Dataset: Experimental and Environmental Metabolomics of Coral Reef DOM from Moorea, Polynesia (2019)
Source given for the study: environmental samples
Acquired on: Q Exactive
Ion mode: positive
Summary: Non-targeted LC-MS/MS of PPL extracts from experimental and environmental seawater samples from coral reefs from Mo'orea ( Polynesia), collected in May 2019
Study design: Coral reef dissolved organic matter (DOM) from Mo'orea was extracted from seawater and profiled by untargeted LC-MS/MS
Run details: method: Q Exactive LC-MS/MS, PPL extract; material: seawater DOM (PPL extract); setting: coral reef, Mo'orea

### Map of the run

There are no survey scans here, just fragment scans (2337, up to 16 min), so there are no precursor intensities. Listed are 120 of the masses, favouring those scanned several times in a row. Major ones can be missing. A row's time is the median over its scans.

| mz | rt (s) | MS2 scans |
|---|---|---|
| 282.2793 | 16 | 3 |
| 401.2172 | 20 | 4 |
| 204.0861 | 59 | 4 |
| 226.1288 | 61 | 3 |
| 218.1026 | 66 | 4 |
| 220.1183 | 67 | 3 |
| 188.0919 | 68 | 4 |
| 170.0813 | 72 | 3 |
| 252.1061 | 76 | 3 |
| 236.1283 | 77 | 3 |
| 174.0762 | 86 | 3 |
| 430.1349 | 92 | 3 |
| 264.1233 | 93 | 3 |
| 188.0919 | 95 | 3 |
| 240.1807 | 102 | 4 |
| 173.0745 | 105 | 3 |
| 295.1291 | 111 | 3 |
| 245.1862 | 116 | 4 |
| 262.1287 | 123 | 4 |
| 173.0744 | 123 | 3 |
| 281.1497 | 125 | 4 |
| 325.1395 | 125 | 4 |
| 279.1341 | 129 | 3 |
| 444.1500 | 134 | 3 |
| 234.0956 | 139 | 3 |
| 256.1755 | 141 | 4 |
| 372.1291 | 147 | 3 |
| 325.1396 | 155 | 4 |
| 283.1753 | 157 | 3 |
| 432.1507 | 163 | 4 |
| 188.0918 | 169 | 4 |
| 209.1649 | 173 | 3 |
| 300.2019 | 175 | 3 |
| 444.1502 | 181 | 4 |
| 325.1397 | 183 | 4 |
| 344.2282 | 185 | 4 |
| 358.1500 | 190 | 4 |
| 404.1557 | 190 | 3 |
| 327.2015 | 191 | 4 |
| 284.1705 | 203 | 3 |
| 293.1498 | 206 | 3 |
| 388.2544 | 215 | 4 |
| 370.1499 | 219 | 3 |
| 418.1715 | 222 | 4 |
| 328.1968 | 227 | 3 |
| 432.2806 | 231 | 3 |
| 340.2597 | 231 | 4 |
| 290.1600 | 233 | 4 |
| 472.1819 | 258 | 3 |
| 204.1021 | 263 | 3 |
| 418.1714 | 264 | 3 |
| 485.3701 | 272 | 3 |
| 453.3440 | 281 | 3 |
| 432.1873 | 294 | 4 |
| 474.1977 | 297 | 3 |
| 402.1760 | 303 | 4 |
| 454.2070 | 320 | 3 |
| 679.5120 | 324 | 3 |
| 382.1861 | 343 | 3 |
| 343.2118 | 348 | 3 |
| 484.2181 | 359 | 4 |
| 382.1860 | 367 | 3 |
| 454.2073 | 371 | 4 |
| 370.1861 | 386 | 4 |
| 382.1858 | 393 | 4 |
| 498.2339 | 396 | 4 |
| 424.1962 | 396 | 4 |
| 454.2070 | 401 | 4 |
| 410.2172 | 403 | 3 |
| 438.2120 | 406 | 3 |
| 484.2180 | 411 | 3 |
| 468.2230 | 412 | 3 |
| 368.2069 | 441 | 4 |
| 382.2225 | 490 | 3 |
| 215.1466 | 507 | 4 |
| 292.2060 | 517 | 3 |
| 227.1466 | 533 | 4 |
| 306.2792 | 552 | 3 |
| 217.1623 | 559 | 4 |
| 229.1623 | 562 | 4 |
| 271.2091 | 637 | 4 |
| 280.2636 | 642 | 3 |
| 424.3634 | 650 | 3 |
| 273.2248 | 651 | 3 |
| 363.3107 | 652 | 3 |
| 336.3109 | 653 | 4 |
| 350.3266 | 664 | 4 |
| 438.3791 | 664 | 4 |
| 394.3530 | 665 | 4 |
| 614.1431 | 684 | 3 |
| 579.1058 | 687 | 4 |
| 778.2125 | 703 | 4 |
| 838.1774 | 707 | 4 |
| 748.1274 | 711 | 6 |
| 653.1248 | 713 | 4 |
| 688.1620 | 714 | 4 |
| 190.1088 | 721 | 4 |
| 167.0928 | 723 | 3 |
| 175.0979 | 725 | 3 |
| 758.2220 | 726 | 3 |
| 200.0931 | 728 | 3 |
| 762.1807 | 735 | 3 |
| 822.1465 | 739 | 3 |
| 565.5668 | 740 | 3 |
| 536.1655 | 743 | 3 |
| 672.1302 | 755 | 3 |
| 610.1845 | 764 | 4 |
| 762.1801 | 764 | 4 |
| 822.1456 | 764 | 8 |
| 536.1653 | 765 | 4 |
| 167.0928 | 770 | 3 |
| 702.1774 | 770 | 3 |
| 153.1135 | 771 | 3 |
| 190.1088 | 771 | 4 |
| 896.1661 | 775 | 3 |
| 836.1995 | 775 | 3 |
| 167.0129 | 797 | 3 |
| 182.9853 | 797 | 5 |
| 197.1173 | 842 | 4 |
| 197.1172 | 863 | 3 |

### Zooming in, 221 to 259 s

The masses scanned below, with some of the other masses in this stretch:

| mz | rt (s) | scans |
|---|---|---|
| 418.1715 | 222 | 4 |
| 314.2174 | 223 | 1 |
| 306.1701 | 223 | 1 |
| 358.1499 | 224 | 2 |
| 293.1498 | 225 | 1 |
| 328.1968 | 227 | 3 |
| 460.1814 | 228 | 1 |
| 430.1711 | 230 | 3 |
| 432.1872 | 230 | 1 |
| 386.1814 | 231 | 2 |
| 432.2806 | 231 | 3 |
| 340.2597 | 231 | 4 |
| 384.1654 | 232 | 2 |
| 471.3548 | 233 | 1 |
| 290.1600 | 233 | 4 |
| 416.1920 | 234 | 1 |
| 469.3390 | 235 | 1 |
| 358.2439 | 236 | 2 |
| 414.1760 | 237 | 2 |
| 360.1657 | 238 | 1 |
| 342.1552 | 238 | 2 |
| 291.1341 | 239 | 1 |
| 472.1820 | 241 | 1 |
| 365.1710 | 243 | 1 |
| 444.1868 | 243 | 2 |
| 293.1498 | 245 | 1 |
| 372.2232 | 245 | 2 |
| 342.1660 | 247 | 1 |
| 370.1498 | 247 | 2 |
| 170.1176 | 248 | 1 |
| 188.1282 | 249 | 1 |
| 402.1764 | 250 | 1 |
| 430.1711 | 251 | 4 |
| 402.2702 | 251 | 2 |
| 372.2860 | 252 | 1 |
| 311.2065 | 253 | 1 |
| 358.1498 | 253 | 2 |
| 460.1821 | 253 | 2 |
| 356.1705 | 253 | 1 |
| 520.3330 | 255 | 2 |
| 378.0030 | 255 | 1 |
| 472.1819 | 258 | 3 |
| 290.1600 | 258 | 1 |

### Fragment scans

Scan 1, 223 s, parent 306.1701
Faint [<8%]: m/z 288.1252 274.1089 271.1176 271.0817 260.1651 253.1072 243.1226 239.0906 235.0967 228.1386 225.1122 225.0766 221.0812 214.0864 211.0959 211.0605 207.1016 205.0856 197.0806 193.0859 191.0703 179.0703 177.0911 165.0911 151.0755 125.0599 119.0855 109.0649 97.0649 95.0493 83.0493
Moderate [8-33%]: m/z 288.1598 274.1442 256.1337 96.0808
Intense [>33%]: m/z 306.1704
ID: C17H24NO4+; most likely C17H23NO4 as [M+H]+. No structure assigned.
Fragment ions: 83.0493: C5H7O+ | 95.0493: C6H7O+ | 96.0808: C6H10N+ | 97.0649: C6H9O+ | 109.0649: C7H9O+ (loss of C10H15NO3) | 119.0855: C9H11+ (loss of C8H13NO4) | 125.0599: C7H9O2+ (loss of C10H15NO2) | 151.0755: C9H11O2+ (loss of C8H13NO2) | 165.0911: C10H13O2+ (loss of C7H11NO2) | 177.0911: C11H13O2+ (loss of C6H11NO2) | 179.0703: C10H11O3+ (loss of C7H13NO) | 191.0703: C11H11O3+ (loss of C6H13NO) | 193.0859: C11H13O3+ (loss of C6H11NO) | 197.0806: C10H13O4+ (loss of C7H11N) | 205.0856: C12H13O3+ (loss of C5H11NO) | 207.1016: C12H15O3+ (loss of C5H9NO) | 211.0959: C11H15O4+ (loss of C6H9N) | 221.0812: C12H13O4+ (loss of C5H11N) | 225.1122: C12H17O4+ (loss of C5H7N) | 228.1386: C15H18NO+ (loss of C2H6O3) | 235.0967: C13H15O4+ (loss of C4H9N) | 256.1337: C16H18NO2+ | 260.1651: C16H22NO2+ (loss of CH2O2) | 274.1442: C16H20NO3+ (loss of CH4O) | 288.1598: C17H22NO3+ (loss of H2O) | 306.1704: C17H24NO4+ precursor

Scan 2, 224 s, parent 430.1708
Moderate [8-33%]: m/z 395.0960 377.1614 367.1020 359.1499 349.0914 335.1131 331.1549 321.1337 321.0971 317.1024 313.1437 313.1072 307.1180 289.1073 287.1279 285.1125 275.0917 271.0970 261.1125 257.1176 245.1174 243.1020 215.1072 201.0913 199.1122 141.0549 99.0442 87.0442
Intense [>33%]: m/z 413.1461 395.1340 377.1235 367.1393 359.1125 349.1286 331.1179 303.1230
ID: C19H28NO10+; most likely C19H24O10 as [M+NH4]+. No structure assigned.
Fragment ions: 87.0442: C4H7O2+ | 99.0442: C5H7O2+ | 141.0549: C7H9O3+ | 199.1122: C14H15O+ | 201.0913: C13H13O2+ | 215.1072: C14H15O2+ | 245.1174: C15H17O3+ (loss of C4H11NO7) | 257.1176: C16H17O3+ | 261.1125: C15H17O4+ (loss of C4H11NO6) | 271.0970: C16H15O4+ | 285.1125: C17H17O4+ | 287.1279: C17H19O4+ | 289.1073: C16H17O5+ | 303.1230: C17H19O5+ | 307.1180: C16H19O6+ (loss of C3H9NO4) | 313.1072: C18H17O5+ | 317.1024: C17H17O6+ | 321.0971: C16H17O7+ | 321.1337: C17H21O6+ (loss of C2H7NO4) | 331.1179: C18H19O6+ | 335.1131: C17H19O7+ | 349.0914: C17H17O8+ | 349.1286: C18H21O7+ | 359.1125: C19H19O7+ | 367.1020: C17H19O9+ | 367.1393: C18H23O8+ (loss of CH5NO2) | 377.1235: C19H21O8+ (loss of 2 H2O + NH3) | 395.1340: C19H23O9+ (loss of H2O + NH3) | 413.1461: C19H25O10+ (loss of NH3)

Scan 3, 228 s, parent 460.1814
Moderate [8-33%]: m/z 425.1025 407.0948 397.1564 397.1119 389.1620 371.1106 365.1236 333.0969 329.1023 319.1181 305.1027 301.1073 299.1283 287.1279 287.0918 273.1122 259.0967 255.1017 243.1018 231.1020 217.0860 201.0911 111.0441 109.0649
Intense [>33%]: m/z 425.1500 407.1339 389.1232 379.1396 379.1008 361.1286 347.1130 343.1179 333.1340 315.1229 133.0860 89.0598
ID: C20H30NO11+; most likely C20H26O11 as [M+NH4]+. No structure assigned.
Fragment ions: 89.0598: C4H9O2+ | 109.0649: C7H9O+ | 111.0441: C6H7O2+ | 133.0860: C6H13O3+ | 201.0911: C13H13O2+ | 217.0860: C13H13O3+ | 231.1020: C14H15O3+ | 243.1018: C15H15O3+ | 287.1279: C17H19O4+ | 299.1283: C18H19O4+ | 301.1073: C17H17O5+ | 315.1229: C18H19O5+ | 319.1181: C17H19O6+ | 329.1023: C18H17O6+ | 333.0969: C17H17O7+ | 333.1340: C18H21O6+ | 343.1179: C19H19O6+ | 347.1130: C18H19O7+ | 361.1286: C19H21O7+ | 365.1236: C18H21O8+ | 379.1396: C19H23O8+ | 389.1232: C20H21O8+ | 397.1119: C18H21O10+ | 407.1339: C20H23O9+ (loss of 2 H2O + NH3)

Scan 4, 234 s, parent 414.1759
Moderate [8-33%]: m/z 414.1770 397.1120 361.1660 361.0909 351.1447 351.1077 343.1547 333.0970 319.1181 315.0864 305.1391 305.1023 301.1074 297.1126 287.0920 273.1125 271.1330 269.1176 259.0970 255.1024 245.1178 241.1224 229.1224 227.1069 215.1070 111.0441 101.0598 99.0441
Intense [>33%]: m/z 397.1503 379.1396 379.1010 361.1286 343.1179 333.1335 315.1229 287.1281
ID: C19H28NO9+; most likely C19H24O9 as [M+NH4]+. No structure assigned.
Fragment ions: 99.0441: C5H7O2+ | 101.0598: C5H9O2+ | 111.0441: C6H7O2+ | 215.1070: C14H15O2+ (loss of C5H13NO7) | 227.1069: C15H15O2+ | 229.1224: C15H17O2+ (loss of C4H11NO7) | 241.1224: C16H17O2+ | 245.1178: C15H17O3+ (loss of C4H11NO6) | 255.1024: C16H15O3+ | 269.1176: C17H17O3+ | 271.1330: C17H19O3+ | 273.1125: C16H17O4+ | 287.0920: C16H15O5+ | 287.1281: C17H19O4+ | 297.1126: C18H17O4+ | 301.1074: C17H17O5+ | 305.1023: C16H17O6+ | 305.1391: C17H21O5+ (loss of C2H7NO4) | 315.0864: C17H15O6+ | 315.1229: C18H19O5+ | 319.1181: C17H19O6+ | 333.0970: C17H17O7+ | 333.1335: C18H21O6+ | 343.1179: C19H19O6+ | 351.1077: C17H19O8+ | 351.1447: C18H23O7+ (loss of CH5NO2) | 361.1286: C19H21O7+ (loss of 2 H2O + NH3) | 379.1396: C19H23O8+ (loss of H2O + NH3) | 397.1503: C19H25O9+ (loss of NH3) | 414.1770: C19H28NO9+ precursor

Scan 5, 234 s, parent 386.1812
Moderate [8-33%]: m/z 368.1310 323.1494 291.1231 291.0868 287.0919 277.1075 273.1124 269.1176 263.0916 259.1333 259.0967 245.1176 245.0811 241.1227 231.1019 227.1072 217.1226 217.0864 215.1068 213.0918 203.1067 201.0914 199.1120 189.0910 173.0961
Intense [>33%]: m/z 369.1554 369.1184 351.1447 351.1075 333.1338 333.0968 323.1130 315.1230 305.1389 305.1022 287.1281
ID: C18H28NO8+; most likely C18H24O8 as [M+NH4]+. No structure assigned.
Fragment ions: 173.0961: C12H13O+ | 189.0910: C12H13O2+ (loss of C6H15NO6) | 199.1120: C14H15O+ | 201.0914: C13H13O2+ | 203.1067: C13H15O2+ (loss of C5H13NO6) | 217.1226: C14H17O2+ (loss of C4H11NO6) | 227.1072: C15H15O2+ | 241.1227: C16H17O2+ | 245.1176: C15H17O3+ | 259.0967: C15H15O4+ | 259.1333: C16H19O3+ | 269.1176: C17H17O3+ | 273.1124: C16H17O4+ | 277.1075: C15H17O5+ | 287.0919: C16H15O5+ | 287.1281: C17H19O4+ | 291.0868: C15H15O6+ | 291.1231: C16H19O5+ | 305.1022: C16H17O6+ | 305.1389: C17H21O5+ | 315.1230: C18H19O5+ | 323.1130: C16H19O7+ | 323.1494: C17H23O6+ (loss of CH5NO2) | 333.1338: C18H21O6+ (loss of 2 H2O + NH3) | 351.1447: C18H23O7+ (loss of H2O + NH3) | 369.1554: C18H25O8+ (loss of NH3)

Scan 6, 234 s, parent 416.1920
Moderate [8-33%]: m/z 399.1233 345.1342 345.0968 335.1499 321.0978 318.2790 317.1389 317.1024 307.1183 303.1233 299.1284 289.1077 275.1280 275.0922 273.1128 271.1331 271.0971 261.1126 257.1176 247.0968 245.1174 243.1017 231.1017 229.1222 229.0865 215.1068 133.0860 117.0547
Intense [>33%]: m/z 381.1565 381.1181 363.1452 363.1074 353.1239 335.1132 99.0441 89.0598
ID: C19H30NO9+; most likely C19H26O9 as [M+NH4]+. No structure assigned.
Fragment ions: 89.0598: C4H9O2+ | 99.0441: C5H7O2+ | 117.0547: C5H9O3+ | 133.0860: C6H13O3+ | 215.1068: C14H15O2+ | 257.1176: C16H17O3+ | 271.0971: C16H15O4+ | 271.1331: C17H19O3+ | 273.1128: C16H17O4+ | 275.1280: C16H19O4+ | 289.1077: C16H17O5+ | 299.1284: C18H19O4+ | 303.1233: C17H19O5+ | 307.1183: C16H19O6+ | 317.1024: C17H17O6+ | 317.1389: C18H21O5+ | 321.0978: C16H17O7+ | 335.1132: C17H19O7+ | 335.1499: C18H23O6+ | 345.1342: C19H21O6+ | 353.1239: C17H21O8+ | 363.1452: C19H23O7+ (loss of 2 H2O + NH3)

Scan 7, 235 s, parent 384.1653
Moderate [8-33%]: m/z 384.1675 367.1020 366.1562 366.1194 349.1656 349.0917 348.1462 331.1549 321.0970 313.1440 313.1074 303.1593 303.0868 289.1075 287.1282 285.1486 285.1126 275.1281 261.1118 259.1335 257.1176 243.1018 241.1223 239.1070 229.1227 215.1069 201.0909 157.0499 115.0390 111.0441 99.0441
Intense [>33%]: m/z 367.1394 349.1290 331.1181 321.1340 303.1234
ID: Ion formula C18H26NO8+; adduct and structure open.
Fragment ions: 99.0441: C5H7O2+ | 111.0441: C6H7O2+ | 115.0390: C5H7O3+ | 157.0499: C7H9O4+ | 201.0909: C13H13O2+ (loss of C5H13NO6) | 215.1069: C14H15O2+ (loss of C4H11NO6) | 229.1227: C15H17O2+ (loss of C3H9NO6) | 239.1070: C16H15O2+ | 241.1223: C16H17O2+ | 243.1018: C15H15O3+ | 257.1176: C16H17O3+ | 259.1335: C16H19O3+ (loss of C2H7NO5) | 261.1118: C15H17O4+ (loss of C3H9NO4) | 275.1281: C16H19O4+ (loss of C2H7NO4) | 285.1126: C17H17O4+ | 287.1282: C17H19O4+ | 289.1075: C16H17O5+ | 303.0868: C16H15O6+ | 303.1234: C17H19O5+ | 313.1074: C18H17O5+ | 321.0970: C16H17O7+ | 321.1340: C17H21O6+ (loss of CH5NO2) | 331.1181: C18H19O6+ (loss of 2 H2O + NH3) | 349.1290: C18H21O7+ (loss of H2O + NH3) | 366.1562: C18H24NO7+ (loss of H2O) | 367.1394: C18H23O8+ (loss of NH3) | 384.1675: C18H26NO8+ precursor

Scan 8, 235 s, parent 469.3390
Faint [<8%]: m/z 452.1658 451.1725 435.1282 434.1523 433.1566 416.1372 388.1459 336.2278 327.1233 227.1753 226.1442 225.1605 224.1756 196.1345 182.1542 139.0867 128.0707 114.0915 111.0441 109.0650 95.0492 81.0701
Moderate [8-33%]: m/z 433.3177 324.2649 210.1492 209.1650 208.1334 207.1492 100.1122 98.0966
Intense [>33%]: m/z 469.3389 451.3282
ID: C24H45N4O5+; most likely C24H44N4O5 as [M+H]+. No structure assigned. Class: Lactams.
Fragment ions: 81.0701: C6H9+ | 98.0966: C6H12N+ | 100.1122: C6H14N+ | 128.0707: C6H10NO2+ | 207.1492: C12H19N2O+ | 208.1334: C12H18NO2+ | 209.1650: C12H21N2O+ | 210.1492: C12H20NO2+ | 226.1442: C12H20NO3+ | 324.2649: C18H34N3O2+ (loss of C6H11NO3) | 336.2278: C18H30N3O3+ (loss of C6H15NO2) | 433.3177: C24H41N4O3+ (loss of 2 H2O) | 451.3282: C24H43N4O4+ (loss of H2O) | 469.3389: C24H45N4O5+ precursor

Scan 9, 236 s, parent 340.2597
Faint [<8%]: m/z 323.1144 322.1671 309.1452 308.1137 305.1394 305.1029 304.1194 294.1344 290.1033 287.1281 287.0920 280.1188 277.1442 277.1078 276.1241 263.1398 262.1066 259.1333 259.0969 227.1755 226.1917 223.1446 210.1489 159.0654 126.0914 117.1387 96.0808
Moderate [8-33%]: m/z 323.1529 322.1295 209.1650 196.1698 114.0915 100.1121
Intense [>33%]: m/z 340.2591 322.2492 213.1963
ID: C18H34N3O3+; most likely C18H33N3O3 as [M+H]+. No structure assigned.
Fragment ions: 96.0808: C6H10N+ | 100.1121: C6H14N+ | 114.0915: C6H12NO+ | 126.0914: C7H12NO+ | 196.1698: C12H22NO+ (loss of C6H12N2O2) | 209.1650: C12H21N2O+ (loss of C6H13NO2) | 210.1489: C12H20NO2+ (loss of C6H14N2O) | 213.1963: C12H25N2O+ (loss of C6H9NO2) | 223.1446: C12H19N2O2+ (loss of C6H15NO) | 226.1917: C12H24N3O+ (loss of C6H10O2) | 322.2492: C18H32N3O2+ (loss of H2O) | 340.2591: C18H34N3O3+ precursor
Chance of each structure for C18H33N3O3 [M+H]+: 0.17 O=C1CCCCCNC(=O)CCCCC(=O)NCCCCCCN1 (in silico) | 0.12 O=C1CCCCCNC(=O)CCCCCNC(=O)CCCCCN1 | 0.71 other

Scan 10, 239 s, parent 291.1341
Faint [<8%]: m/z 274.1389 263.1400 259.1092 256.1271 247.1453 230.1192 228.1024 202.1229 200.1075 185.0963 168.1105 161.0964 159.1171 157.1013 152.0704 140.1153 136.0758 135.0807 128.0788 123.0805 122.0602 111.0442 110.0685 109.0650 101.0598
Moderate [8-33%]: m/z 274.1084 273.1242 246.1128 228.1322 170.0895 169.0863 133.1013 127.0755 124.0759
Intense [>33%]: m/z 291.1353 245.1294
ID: Ion formula C15H19N2O4+; adduct and structure open.
Fragment ions: 101.0598: C5H9O2+ (loss of C10H10N2O2) | 109.0650: C7H9O+ (loss of C8H10N2O3) | 111.0442: C6H7O2+ (loss of C9H12N2O2) | 122.0602: C7H8NO+ (loss of C8H11NO3) | 123.0805: C8H11O+ (loss of C7H8N2O3) | 124.0759: C7H10NO+ (loss of C8H9NO3) | 127.0755: C7H11O2+ (loss of C8H8N2O2) | 133.1013: C10H13+ (loss of C5H6N2O4) | 135.0807: C9H11O+ (loss of C6H8N2O3) | 136.0758: C8H10NO+ (loss of C7H9NO3) | 152.0704: C8H10NO2+ (loss of C7H9NO2) | 157.1013: C12H13+ (loss of C3H6N2O4) | 159.1171: C12H15+ (loss of C3H4N2O4) | 161.0964: C11H13O+ (loss of C4H6N2O3) | 169.0863: C9H13O3+ (loss of C6H6N2O) | 185.0963: C13H13O+ (loss of C2H6N2O3) | 200.1075: C13H14NO+ (loss of C2H5NO3) | 202.1229: C13H16NO+ (loss of C2H3NO3) | 228.1024: C14H14NO2+ (loss of CH5NO2) | 245.1294: C14H17N2O2+ (loss of CH2O2) | 246.1128: C14H16NO3+ (loss of CH3NO) | 247.1453: C14H19N2O2+ (loss of CO2) | 263.1400: C14H19N2O3+ (loss of CO) | 273.1242: C15H17N2O3+ (loss of H2O) | 274.1084: C15H16NO4+ (loss of NH3) | 291.1353: C15H19N2O4+ precursor

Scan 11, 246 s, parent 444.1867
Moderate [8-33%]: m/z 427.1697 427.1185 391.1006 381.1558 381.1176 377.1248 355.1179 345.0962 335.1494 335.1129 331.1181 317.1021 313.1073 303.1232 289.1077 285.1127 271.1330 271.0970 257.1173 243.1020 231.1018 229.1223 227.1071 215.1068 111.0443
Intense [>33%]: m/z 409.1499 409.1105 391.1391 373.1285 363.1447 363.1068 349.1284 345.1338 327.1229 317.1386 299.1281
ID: C20H30NO10+; most likely C20H26O10 as [M+NH4]+. No structure assigned.
Fragment ions: 111.0443: C6H7O2+ | 215.1068: C14H15O2+ | 227.1071: C15H15O2+ | 229.1223: C15H17O2+ | 231.1018: C14H15O3+ | 243.1020: C15H15O3+ | 271.1330: C17H19O3+ | 285.1127: C17H17O4+ | 299.1281: C18H19O4+ | 303.1232: C17H19O5+ | 313.1073: C18H17O5+ | 317.1021: C17H17O6+ | 317.1386: C18H21O5+ | 327.1229: C19H19O5+ | 331.1181: C18H19O6+ | 335.1129: C17H19O7+ | 335.1494: C18H23O6+ (loss of C2H7NO4) | 345.0962: C18H17O7+ | 345.1338: C19H21O6+ | 349.1284: C18H21O7+ | 355.1179: C20H19O6+ | 363.1068: C18H19O8+ | 363.1447: C19H23O7+ | 373.1285: C20H21O7+ | 377.1248: C19H21O8+ | 381.1176: C18H21O9+ | 381.1558: C19H25O8+ (loss of CH5NO2) | 391.1391: C20H23O8+ (loss of 2 H2O + NH3) | 409.1499: C20H25O9+ (loss of H2O + NH3)

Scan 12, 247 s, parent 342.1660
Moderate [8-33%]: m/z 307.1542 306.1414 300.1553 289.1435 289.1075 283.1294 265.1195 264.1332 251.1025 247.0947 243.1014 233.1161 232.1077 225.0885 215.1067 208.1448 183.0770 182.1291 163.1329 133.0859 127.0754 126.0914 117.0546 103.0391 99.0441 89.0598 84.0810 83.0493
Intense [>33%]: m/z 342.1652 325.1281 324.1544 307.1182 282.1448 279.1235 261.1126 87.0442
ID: C15H24N3O6+; most likely C15H23N3O6 as [M+H]+. No structure assigned.
Fragment ions: 83.0493: C5H7O+ | 84.0810: C5H10N+ | 87.0442: C4H7O2+ | 89.0598: C4H9O2+ | 99.0441: C5H7O2+ | 103.0391: C4H7O3+ | 117.0546: C5H9O3+ | 126.0914: C7H12NO+ | 127.0754: C7H11O2+ | 133.0859: C6H13O3+ | 163.1329: C8H19O3+ (loss of C7H5N3O3) | 182.1291: C9H16N3O+ (loss of C6H8O5) | 183.0770: C8H11N2O3+ (loss of C7H13NO3) | 208.1448: C11H18N3O+ (loss of C4H6O5) | 215.1067: C14H15O2+ | 232.1077: C12H14N3O2+ | 233.1161: C12H15N3O2+• | 243.1014: C13H13N3O2+• | 247.0947: C12H13N3O3+• | 251.1025: C12H15N2O4+ (loss of C3H9NO2) | 265.1195: C13H17N2O4+ (loss of C2H7NO2) | 282.1448: C13H20N3O4+ (loss of C2H4O2) | 283.1294: C13H19N2O5+ (loss of C2H5NO) | 289.1435: C15H19N3O3+• | 300.1553: C13H22N3O5+ (loss of C2H2O) | 324.1544: C15H22N3O5+ (loss of H2O) | 342.1652: C15H24N3O6+ precursor

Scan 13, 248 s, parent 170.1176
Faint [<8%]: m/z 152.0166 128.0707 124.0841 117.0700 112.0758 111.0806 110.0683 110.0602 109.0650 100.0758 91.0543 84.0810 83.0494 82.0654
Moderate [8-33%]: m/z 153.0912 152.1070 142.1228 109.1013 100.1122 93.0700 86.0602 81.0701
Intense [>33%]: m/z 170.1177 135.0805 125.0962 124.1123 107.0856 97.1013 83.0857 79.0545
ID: Ion formula C9H16NO2+; adduct and structure open.
Fragment ions: 79.0545: C6H7+ (loss of C3H9NO2) | 81.0701: C6H9+ (loss of C3H7NO2) | 83.0494: C5H7O+ (loss of C4H9NO) | 83.0857: C6H11+ (loss of C3H5NO2) | 86.0602: C4H8NO+ (loss of C5H8O) | 93.0700: C7H9+ (loss of C2H7NO2) | 97.1013: C7H13+ (loss of C2H3NO2) | 100.0758: C5H10NO+ (loss of C4H6O) | 100.1122: C6H14N+ (loss of C3H2O2) | 107.0856: C8H11+ (loss of CH5NO2) | 109.1013: C8H13+ (loss of CH3NO2) | 111.0806: C7H11O+ (loss of C2H5NO) | 117.0700: C9H9+ (loss of 2 H2O + NH3) | 124.1123: C8H14N+ (loss of CH2O2) | 125.0962: C8H13O+ (loss of CH3NO) | 135.0805: C9H11O+ (loss of H2O + NH3) | 142.1228: C8H16NO+ (loss of CO) | 152.1070: C9H14NO+ (loss of H2O) | 153.0912: C9H13O2+ (loss of NH3) | 170.1177: C9H16NO2+ precursor

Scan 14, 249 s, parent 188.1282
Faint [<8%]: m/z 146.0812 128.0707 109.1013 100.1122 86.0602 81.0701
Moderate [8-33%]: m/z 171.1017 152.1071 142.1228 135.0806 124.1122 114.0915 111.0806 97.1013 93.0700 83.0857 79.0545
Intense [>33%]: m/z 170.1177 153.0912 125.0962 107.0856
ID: [M+H]+ of C9H17NO3; best candidate, uncertain: 9-amino-9-oxononanoic acid, NC(=O)CCCCCCCC(=O)O.
Fragment ions: 79.0545: C6H7+ | 83.0857: C6H11+ (loss of C3H7NO3) | 93.0700: C7H9+ | 97.1013: C7H13+ (loss of C2H5NO3) | 107.0856: C8H11+ | 111.0806: C7H11O+ (loss of C2H7NO2) | 114.0915: C6H12NO+ (loss of C3H6O2) | 124.1122: C8H14N+ (loss of CH2O2 + H2O) | 125.0962: C8H13O+ (loss of CH5NO2) | 128.0707: C6H10NO2+ (loss of C3H8O) | 135.0806: C9H11O+ (loss of 2 H2O + NH3) | 142.1228: C8H16NO+ (loss of CH2O2) | 152.1071: C9H14NO+ (loss of 2 H2O) | 153.0912: C9H13O2+ (loss of H2O + NH3) | 170.1177: C9H16NO2+ (loss of H2O) | 171.1017: C9H15O3+ (loss of NH3)
Chance of each structure for C9H17NO3 [M+H]+: 0.53 9-amino-9-oxononanoic acid, NC(=O)CCCCCCCC(=O)O | 0.07 8-amino-7-oxononanoic acid, CC(N)C(=O)CCCCCC(=O)O | 0.05 8-amino-2-methyl-8-oxooctanoic acid, CC(CCCCCC(N)=O)C(=O)O | 0.35 other

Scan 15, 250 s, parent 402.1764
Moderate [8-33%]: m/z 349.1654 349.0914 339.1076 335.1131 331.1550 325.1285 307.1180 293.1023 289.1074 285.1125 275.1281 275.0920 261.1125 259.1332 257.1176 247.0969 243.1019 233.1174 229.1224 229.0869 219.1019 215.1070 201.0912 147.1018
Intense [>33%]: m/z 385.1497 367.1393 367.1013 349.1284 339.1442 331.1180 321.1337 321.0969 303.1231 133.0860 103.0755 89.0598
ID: C18H28NO9+; most likely C18H24O9 as [M+NH4]+. No structure assigned.
Fragment ions: 89.0598: C4H9O2+ | 103.0755: C5H11O2+ | 133.0860: C6H13O3+ | 147.1018: C7H15O3+ | 201.0912: C13H13O2+ | 215.1070: C14H15O2+ | 219.1019: C13H15O3+ (loss of C5H13NO6) | 229.1224: C15H17O2+ | 233.1174: C14H17O3+ (loss of C4H11NO6) | 243.1019: C15H15O3+ | 257.1176: C16H17O3+ | 259.1332: C16H19O3+ | 261.1125: C15H17O4+ | 275.0920: C15H15O5+ | 275.1281: C16H19O4+ | 285.1125: C17H17O4+ | 289.1074: C16H17O5+ | 293.1023: C15H17O6+ | 303.1231: C17H19O5+ | 307.1180: C16H19O6+ | 321.0969: C16H17O7+ | 321.1337: C17H21O6+ | 325.1285: C16H21O7+ (loss of C2H7NO2) | 331.1180: C18H19O6+ | 335.1131: C17H19O7+ | 339.1076: C16H19O8+ | 339.1442: C17H23O7+ (loss of CH5NO2) | 349.1284: C18H21O7+ (loss of 2 H2O + NH3) | 367.1393: C18H23O8+ (loss of H2O + NH3) | 385.1497: C18H25O9+ (loss of NH3)

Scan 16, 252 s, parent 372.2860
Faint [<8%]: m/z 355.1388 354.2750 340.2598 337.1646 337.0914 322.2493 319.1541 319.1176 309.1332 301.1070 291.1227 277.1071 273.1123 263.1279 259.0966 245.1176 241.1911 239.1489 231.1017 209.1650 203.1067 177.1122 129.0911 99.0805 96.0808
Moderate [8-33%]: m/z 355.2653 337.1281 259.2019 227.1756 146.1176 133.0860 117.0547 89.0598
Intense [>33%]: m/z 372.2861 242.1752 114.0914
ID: C19H38N3O4+; most likely C19H37N3O4 as [M+H]+. No structure assigned.
Fragment ions: 96.0808: C6H10N+ | 99.0805: C6H11O+ | 114.0914: C6H12NO+ | 117.0547: C5H9O3+ | 129.0911: C7H13O2+ | 146.1176: C7H16NO2+ | 203.1067: C13H15O2+ | 209.1650: C12H21N2O+ (loss of C7H17NO3) | 227.1756: C12H23N2O2+ (loss of C7H15NO2) | 241.1911: C13H25N2O2+ (loss of C6H13NO2) | 242.1752: C13H24NO3+ (loss of C6H14N2O) | 259.2019: C13H27N2O3+ (loss of C6H11NO) | 322.2493: C18H32N3O2+ | 340.2598: C18H34N3O3+ (loss of CH4O) | 354.2750: C19H36N3O3+ (loss of H2O) | 372.2861: C19H38N3O4+ precursor
Chance of each structure for C19H37N3O4 [M+H]+: 0.16 COC(=O)CCCCCNC(=O)CCCCCNC(=O)CCCCCN (in silico) | 0.84 other

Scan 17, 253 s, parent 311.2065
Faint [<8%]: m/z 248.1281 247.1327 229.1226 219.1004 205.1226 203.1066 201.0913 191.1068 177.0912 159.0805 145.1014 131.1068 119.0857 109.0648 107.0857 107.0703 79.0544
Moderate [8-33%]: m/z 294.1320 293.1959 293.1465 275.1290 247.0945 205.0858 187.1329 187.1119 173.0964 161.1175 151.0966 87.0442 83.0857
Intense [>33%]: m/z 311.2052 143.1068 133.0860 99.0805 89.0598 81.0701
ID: C14H31O7+; most likely C14H30O7 as [M+H]+. No structure assigned.
Fragment ions: 79.0544: C6H7+ | 81.0701: C6H9+ | 83.0857: C6H11+ | 87.0442: C4H7O2+ | 89.0598: C4H9O2+ | 99.0805: C6H11O+ | 107.0703: C4H11O3+ | 107.0857: C8H11+ | 109.0648: C7H9O+ | 119.0857: C9H11+ | 131.1068: C7H15O2+ (loss of C7H16O5) | 133.0860: C6H13O3+ (loss of C8H18O4) | 143.1068: C8H15O2+ | 145.1014: C11H13+ | 151.0966: C6H15O4+ (loss of C8H16O3) | 159.0805: C11H11O+ | 161.1175: C8H17O3+ (loss of C6H14O4) | 293.1959: C14H29O6+ (loss of H2O) | 311.2052: C14H31O7+ precursor

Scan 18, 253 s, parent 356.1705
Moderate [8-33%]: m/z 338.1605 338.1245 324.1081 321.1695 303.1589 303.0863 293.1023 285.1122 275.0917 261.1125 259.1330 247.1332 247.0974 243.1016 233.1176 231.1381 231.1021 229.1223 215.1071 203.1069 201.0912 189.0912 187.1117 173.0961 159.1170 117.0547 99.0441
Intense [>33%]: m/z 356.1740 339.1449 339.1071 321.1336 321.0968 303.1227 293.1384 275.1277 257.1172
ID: Ion formula C17H26NO7+; adduct and structure open.
Fragment ions: 99.0441: C5H7O2+ | 117.0547: C5H9O3+ | 159.1170: C12H15+ (loss of C5H11NO7) | 173.0961: C12H13O+ (loss of C5H13NO6) | 187.1117: C13H15O+ (loss of C4H11NO6) | 189.0912: C12H13O2+ (loss of C5H13NO5) | 203.1069: C13H15O2+ (loss of C4H11NO5) | 215.1071: C14H15O2+ | 229.1223: C15H17O2+ | 231.1021: C14H15O3+ | 231.1381: C15H19O2+ (loss of C2H7NO5) | 233.1176: C14H17O3+ (loss of C3H9NO4) | 243.1016: C15H15O3+ | 247.0974: C14H15O4+ | 247.1332: C15H19O3+ (loss of C2H7NO4) | 257.1172: C16H17O3+ | 259.1330: C16H19O3+ | 261.1125: C15H17O4+ | 275.0917: C15H15O5+ | 275.1277: C16H19O4+ | 285.1122: C17H17O4+ | 293.1023: C15H17O6+ | 293.1384: C16H21O5+ (loss of CH5NO2) | 303.1227: C17H19O5+ (loss of 2 H2O + NH3) | 321.1336: C17H21O6+ (loss of H2O + NH3) | 338.1605: C17H24NO6+ (loss of H2O) | 339.1449: C17H23O7+ (loss of NH3) | 356.1740: C17H26NO7+ precursor

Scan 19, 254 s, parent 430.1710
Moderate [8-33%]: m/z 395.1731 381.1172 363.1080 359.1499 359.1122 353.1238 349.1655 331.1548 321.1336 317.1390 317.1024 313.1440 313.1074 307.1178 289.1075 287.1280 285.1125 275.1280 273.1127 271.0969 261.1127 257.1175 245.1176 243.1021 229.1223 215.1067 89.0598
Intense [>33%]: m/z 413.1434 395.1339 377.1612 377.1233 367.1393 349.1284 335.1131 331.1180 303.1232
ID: C19H28NO10+; most likely C19H24O10 as [M+NH4]+. No structure assigned.
Fragment ions: 89.0598: C4H9O2+ | 215.1067: C14H15O2+ | 229.1223: C15H17O2+ | 245.1176: C15H17O3+ (loss of C4H11NO7) | 257.1175: C16H17O3+ | 261.1127: C15H17O4+ (loss of C4H11NO6) | 271.0969: C16H15O4+ | 273.1127: C16H17O4+ | 275.1280: C16H19O4+ (loss of C3H9NO6) | 285.1125: C17H17O4+ | 287.1280: C17H19O4+ | 289.1075: C16H17O5+ | 303.1232: C17H19O5+ | 307.1178: C16H19O6+ (loss of C3H9NO4) | 313.1074: C18H17O5+ | 317.1024: C17H17O6+ | 317.1390: C18H21O5+ | 321.1336: C17H21O6+ (loss of C2H7NO4) | 331.1180: C18H19O6+ | 335.1131: C17H19O7+ | 349.1284: C18H21O7+ | 353.1238: C17H21O8+ (loss of C2H7NO2) | 359.1122: C19H19O7+ | 363.1080: C18H19O8+ | 367.1393: C18H23O8+ (loss of CH5NO2) | 377.1233: C19H21O8+ (loss of 2 H2O + NH3) | 381.1172: C18H21O9+ | 395.1339: C19H23O9+ (loss of H2O + NH3) | 413.1434: C19H25O10+ (loss of NH3)

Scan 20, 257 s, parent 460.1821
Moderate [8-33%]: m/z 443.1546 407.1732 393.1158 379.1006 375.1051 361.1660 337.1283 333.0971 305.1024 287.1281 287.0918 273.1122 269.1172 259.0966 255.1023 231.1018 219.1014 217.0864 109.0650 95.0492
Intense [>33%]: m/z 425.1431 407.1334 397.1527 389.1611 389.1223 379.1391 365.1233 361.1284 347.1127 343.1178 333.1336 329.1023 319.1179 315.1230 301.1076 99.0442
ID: C20H30NO11+; most likely C20H26O11 as [M+NH4]+. No structure assigned.
Fragment ions: 95.0492: C6H7O+ | 99.0442: C5H7O2+ | 109.0650: C7H9O+ | 217.0864: C13H13O3+ | 219.1014: C13H15O3+ | 231.1018: C14H15O3+ | 269.1172: C17H17O3+ | 287.1281: C17H19O4+ | 301.1076: C17H17O5+ | 315.1230: C18H19O5+ | 319.1179: C17H19O6+ | 329.1023: C18H17O6+ | 333.0971: C17H17O7+ | 333.1336: C18H21O6+ | 337.1283: C17H21O7+ (loss of C3H9NO4) | 343.1178: C19H19O6+ | 347.1127: C18H19O7+ | 361.1284: C19H21O7+ | 365.1233: C18H21O8+ | 379.1391: C19H23O8+ | 389.1223: C20H21O8+ | 407.1334: C20H23O9+ (loss of 2 H2O + NH3) | 425.1431: C20H25O10+ (loss of H2O + NH3) | 443.1546: C20H27O11+ (loss of NH3)

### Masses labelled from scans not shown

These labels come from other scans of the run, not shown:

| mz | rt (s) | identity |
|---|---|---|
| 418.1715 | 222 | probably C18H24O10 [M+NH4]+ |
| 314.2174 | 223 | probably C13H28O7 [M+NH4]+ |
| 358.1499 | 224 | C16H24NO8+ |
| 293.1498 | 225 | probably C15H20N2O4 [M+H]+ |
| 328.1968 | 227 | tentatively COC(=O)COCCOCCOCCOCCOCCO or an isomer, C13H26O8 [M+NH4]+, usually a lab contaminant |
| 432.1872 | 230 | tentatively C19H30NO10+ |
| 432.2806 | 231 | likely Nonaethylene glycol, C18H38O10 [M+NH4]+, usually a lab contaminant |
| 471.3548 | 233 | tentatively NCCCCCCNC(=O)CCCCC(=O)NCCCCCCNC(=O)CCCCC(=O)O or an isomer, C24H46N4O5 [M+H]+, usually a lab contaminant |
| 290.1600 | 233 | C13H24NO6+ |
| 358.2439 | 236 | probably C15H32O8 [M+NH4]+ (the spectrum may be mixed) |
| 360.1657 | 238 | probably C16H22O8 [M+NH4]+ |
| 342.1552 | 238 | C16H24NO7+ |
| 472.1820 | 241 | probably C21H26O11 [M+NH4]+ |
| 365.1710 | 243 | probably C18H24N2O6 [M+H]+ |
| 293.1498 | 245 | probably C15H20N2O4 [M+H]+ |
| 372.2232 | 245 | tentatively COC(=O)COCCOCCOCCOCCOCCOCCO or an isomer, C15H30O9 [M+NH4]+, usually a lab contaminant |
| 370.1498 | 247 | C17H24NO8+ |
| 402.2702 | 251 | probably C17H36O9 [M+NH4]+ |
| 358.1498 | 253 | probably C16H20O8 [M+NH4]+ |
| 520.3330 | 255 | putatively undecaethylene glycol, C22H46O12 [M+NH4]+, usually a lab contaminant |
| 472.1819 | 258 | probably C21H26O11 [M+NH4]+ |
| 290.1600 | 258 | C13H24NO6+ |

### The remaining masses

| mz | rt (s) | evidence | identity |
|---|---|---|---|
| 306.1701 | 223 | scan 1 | probably C17H23NO4 [M+H]+ |
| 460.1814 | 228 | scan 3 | probably C20H26O11 [M+NH4]+ |
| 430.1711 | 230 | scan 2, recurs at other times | probably C19H24O10 [M+NH4]+ (perhaps background, or a peak's tail) |
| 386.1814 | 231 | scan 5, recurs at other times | probably C18H24O8 [M+NH4]+ (perhaps background, or a peak's tail) |
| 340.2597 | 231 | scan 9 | probably C18H33N3O3 [M+H]+ |
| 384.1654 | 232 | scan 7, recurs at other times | C18H26NO8+ (perhaps background, or a peak's tail) |
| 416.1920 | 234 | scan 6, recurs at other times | probably C19H26O9 [M+NH4]+ (perhaps background, or a peak's tail) |
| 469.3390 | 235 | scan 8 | probably C24H44N4O5 [M+H]+ |
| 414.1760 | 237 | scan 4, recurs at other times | probably C19H24O9 [M+NH4]+ (perhaps background, or a peak's tail) |
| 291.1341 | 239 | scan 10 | C15H19N2O4+ |
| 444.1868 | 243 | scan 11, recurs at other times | probably C20H26O10 [M+NH4]+ (perhaps background, or a peak's tail) |
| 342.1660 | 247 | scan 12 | probably C15H23N3O6 [M+H]+ |
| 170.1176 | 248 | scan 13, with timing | probably [M+H-H2O]+ of the molecule that gives 188.1282 (tentatively 9-amino-9-oxononanoic acid) |
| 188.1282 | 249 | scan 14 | tentatively 9-amino-9-oxononanoic acid, C9H17NO3 [M+H]+ |
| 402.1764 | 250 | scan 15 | probably C18H24O9 [M+NH4]+ |
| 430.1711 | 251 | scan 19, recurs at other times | probably C19H24O10 [M+NH4]+ (perhaps background, or a peak's tail) |
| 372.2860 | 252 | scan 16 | probably C19H37N3O4 [M+H]+ |
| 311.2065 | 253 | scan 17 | probably C14H30O7 [M+H]+ |
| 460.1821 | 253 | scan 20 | probably C20H26O11 [M+NH4]+ |
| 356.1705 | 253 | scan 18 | C17H26NO7+ |
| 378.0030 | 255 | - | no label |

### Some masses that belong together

- At 249 s, 2 masses probably come from one molecule, tentatively 9-amino-9-oxononanoic acid (C9H17NO3): 188.1282 [M+H]+ and 170.1176 [M+H-H2O]+.